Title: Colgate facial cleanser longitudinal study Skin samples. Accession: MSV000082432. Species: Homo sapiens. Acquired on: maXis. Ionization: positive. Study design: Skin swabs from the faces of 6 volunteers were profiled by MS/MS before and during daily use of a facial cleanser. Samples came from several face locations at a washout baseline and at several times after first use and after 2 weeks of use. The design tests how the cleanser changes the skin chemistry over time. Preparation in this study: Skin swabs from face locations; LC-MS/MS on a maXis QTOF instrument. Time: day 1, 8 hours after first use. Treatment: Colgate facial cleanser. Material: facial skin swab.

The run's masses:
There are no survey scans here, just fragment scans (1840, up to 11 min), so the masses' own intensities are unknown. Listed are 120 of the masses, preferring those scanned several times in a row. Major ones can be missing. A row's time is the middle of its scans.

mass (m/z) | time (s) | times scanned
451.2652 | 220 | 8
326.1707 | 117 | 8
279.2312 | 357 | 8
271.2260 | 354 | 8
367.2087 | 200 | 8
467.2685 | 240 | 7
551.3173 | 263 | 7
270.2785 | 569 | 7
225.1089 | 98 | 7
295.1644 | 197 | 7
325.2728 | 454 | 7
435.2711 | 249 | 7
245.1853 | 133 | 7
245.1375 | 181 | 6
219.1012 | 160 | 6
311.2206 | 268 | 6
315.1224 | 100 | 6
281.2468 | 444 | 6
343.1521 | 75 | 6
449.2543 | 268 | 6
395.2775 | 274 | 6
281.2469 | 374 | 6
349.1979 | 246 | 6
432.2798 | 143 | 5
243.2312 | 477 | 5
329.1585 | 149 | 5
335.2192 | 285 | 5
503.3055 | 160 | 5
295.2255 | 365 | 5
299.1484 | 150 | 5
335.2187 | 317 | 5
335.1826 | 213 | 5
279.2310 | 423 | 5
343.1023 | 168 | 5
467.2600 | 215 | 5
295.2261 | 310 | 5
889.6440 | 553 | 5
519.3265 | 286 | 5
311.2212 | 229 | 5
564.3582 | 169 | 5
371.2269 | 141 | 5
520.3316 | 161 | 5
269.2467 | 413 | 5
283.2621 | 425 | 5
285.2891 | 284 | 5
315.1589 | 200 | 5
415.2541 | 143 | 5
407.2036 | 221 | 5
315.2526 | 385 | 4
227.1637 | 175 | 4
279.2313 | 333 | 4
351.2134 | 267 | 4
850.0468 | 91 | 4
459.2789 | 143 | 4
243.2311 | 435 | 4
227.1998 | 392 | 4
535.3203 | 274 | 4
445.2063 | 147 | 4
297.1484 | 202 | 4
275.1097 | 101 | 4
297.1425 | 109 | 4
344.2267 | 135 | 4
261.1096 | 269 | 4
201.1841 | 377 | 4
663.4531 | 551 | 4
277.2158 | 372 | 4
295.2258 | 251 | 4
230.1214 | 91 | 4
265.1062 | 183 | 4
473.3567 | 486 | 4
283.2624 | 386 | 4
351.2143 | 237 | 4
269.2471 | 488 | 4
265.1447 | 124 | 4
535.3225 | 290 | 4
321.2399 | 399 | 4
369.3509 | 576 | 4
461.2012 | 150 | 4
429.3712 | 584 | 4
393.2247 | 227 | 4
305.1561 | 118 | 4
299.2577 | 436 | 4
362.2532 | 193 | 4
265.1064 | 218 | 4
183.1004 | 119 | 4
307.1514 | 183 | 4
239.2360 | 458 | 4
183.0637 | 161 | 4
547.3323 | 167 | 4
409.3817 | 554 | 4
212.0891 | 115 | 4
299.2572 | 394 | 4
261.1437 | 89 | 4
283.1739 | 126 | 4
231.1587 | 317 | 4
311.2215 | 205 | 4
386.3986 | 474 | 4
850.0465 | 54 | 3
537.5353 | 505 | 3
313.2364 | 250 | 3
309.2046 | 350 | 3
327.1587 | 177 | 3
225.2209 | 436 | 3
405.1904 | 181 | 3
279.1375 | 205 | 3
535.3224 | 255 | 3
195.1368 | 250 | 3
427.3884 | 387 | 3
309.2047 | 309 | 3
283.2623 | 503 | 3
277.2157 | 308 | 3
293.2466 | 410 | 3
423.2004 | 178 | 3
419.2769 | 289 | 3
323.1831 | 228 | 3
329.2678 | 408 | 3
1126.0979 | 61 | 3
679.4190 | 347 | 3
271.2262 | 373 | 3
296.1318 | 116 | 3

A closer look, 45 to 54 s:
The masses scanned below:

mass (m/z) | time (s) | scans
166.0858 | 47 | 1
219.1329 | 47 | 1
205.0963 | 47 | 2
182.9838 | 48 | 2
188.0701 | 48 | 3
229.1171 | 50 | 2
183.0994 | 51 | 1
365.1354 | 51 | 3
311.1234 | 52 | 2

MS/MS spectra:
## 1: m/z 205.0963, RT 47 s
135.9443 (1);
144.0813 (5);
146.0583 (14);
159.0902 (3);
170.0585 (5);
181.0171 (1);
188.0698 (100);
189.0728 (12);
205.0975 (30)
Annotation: [M+H]+ of C11H12N2O2, probably Tryptophan, NC(Cc1c[nH]c2ccccc12)C(=O)O.
Chance of each structure for C11H12N2O2 [M+H]+:
0.83 Tryptophan, NC(Cc1c[nH]c2ccccc12)C(=O)O
0.17 something else
Fragment ions:
144.0813 C10H10N+ loss of CH3NO2
170.0585 C11H8NO+ loss of H2O + NH3
188.0698 C11H10NO2+ loss of NH3
205.0975 C11H13N2O2+ (precursor)

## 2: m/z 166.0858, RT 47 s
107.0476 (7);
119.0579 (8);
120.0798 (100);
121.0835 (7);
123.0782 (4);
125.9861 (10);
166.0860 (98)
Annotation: Tentatively Phenylalanine, NC(Cc1ccccc1)C(=O)O (C9H11NO2, [M+H]+). This scan alone may not settle the call.
Chance of each structure for C9H11NO2 [M+H]+:
0.69 Phenylalanine, NC(Cc1ccccc1)C(=O)O
0.31 something else
Fragment ions:
120.0798 C8H10N+ loss of CH2O2
166.0860 C9H12NO2+ (precursor)

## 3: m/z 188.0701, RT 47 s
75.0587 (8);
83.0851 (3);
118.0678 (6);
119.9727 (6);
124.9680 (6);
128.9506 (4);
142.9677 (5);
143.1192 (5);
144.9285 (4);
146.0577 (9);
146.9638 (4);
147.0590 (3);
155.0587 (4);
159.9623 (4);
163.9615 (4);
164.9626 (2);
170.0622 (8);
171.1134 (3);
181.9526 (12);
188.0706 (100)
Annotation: Comes out with scan 1, and the two masses fit one molecule, C11H12N2O2, as [M+H]+ there and [M+H-NH3]+ here. So this ion is probably C11H10NO2+.

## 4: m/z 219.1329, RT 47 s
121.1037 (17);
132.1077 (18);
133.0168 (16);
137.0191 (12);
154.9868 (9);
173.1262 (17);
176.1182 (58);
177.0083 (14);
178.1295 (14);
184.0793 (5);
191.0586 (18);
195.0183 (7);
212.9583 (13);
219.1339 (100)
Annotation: Ion formula C9H19N2O4+; adduct and structure open. This scan alone may not settle the call.

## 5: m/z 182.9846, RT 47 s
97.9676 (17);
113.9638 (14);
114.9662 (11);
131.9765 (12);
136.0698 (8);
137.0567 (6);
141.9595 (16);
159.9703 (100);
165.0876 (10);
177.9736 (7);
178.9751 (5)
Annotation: Likely inorganic or metal-containing ion.

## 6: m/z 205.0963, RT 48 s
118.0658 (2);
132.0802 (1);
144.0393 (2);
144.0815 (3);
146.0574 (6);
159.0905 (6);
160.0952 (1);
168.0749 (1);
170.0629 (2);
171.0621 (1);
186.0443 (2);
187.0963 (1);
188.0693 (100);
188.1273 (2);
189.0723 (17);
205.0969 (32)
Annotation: [M+H]+ of C11H12N2O2, probably Tryptophan, NC(Cc1c[nH]c2ccccc12)C(=O)O. Class: Indoles and derivatives.
Chance of each structure for C11H12N2O2 [M+H]+:
0.82 Tryptophan, NC(Cc1c[nH]c2ccccc12)C(=O)O
0.18 something else
Fragment ions:
159.0905 C10H11N2+ tryptophan immonium
188.0693 C11H10NO2+ loss of NH3
205.0969 C11H13N2O2+ (precursor)

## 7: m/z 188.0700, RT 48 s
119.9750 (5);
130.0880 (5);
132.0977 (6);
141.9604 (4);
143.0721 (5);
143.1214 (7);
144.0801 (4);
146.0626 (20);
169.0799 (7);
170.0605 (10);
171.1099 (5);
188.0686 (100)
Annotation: Comes out with scan 1, and together they fit one molecule, C11H12N2O2, as [M+H]+ there and [M+H-NH3]+ here. The ion is then C11H10NO2+.

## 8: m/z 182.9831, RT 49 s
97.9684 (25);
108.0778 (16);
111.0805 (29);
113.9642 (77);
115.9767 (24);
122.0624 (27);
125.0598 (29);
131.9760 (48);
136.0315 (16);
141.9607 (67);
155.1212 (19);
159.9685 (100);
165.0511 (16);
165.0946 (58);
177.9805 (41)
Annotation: Likely inorganic or metal-containing ion.

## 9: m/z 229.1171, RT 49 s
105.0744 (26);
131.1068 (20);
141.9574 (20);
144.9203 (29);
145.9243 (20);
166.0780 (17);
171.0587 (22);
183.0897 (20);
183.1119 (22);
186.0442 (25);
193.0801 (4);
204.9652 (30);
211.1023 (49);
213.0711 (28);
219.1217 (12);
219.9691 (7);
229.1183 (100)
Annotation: Ion formula C10H17N2O4+; adduct and structure open. This scan alone may not settle the call.

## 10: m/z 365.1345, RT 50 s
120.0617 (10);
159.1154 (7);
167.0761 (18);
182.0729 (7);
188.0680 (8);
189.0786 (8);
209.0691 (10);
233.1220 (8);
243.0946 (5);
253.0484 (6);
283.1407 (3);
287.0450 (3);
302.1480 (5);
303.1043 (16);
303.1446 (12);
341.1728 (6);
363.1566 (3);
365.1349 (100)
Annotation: Ion formula probably C20H22NaO5+. This ion alone may not settle the call.

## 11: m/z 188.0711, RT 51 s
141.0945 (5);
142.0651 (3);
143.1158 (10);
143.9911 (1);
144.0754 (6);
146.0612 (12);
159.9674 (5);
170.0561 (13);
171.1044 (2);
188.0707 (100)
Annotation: Comes out with scan 1, and together they fit one molecule, C11H12N2O2, as [M+H]+ there and [M+H-NH3]+ here. The ion is then C11H10NO2+.

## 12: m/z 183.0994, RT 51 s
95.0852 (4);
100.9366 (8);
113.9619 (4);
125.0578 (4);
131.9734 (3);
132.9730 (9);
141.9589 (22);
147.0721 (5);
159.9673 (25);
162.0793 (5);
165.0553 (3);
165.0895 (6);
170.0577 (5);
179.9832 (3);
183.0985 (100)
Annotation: Likely inorganic or metal-containing ion. This scan alone may not settle the call.

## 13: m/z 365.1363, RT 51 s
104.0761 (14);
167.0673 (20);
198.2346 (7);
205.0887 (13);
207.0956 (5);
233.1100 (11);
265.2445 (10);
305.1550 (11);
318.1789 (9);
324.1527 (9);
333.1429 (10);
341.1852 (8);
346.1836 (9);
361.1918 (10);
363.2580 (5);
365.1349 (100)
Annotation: Ion formula probably C20H22NaO5+. This ion alone may not settle the call.

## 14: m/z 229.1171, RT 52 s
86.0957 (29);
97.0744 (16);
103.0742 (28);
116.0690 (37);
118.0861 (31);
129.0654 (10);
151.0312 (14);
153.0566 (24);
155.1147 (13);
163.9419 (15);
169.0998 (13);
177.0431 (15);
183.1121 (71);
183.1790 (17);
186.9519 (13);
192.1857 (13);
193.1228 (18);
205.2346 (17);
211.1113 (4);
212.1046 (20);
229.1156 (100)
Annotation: Losses from the precursor: CH2O2 to 183.1121, C5H8O4 to 97.0744. Fragments with one fitting formula: 118.0861 C5H12NO2+, 86.0957 C5H12N+. Often a marker: 86.0957 (leucine or isoleucine immonium); isomers are possible.

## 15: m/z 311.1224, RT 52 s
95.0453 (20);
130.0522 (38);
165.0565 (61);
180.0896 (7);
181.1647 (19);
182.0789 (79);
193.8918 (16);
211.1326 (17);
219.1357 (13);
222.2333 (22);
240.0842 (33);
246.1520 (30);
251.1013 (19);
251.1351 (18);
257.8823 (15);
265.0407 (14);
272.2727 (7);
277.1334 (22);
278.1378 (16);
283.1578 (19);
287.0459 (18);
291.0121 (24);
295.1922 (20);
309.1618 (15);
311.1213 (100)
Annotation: [M+H]+ of C14H18N2O6; a weak lead is Glutamyltyrosine, NC(CCC(=O)NC(Cc1ccc(O)cc1)C(=O)O)C(=O)O or something close to it.

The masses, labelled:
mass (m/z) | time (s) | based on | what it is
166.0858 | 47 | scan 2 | tentatively Phenylalanine, C9H11NO2 [M+H]+
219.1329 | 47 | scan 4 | probably C9H19N2O4+
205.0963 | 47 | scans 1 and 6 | likely Tryptophan, C11H12N2O2 [M+H]+
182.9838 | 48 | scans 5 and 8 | probably an inorganic or metal-containing ion
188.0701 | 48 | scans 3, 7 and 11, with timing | probably [M+H-NH3]+ of the molecule that gives 205.0963 (likely Tryptophan)
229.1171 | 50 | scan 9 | probably C10H17N2O4+
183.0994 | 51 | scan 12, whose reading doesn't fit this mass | unlabelled
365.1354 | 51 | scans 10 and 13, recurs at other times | tentatively C20H22NaO5+ (perhaps background, or a peak's tail)
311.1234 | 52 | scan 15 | tentatively Glutamyltyrosine or an isomer, C14H18N2O6 [M+H]+

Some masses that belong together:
- At 47 s, 2 masses probably come from one molecule, likely Tryptophan (C11H12N2O2): 205.0963 [M+H]+ and 188.0701 [M+H-NH3]+.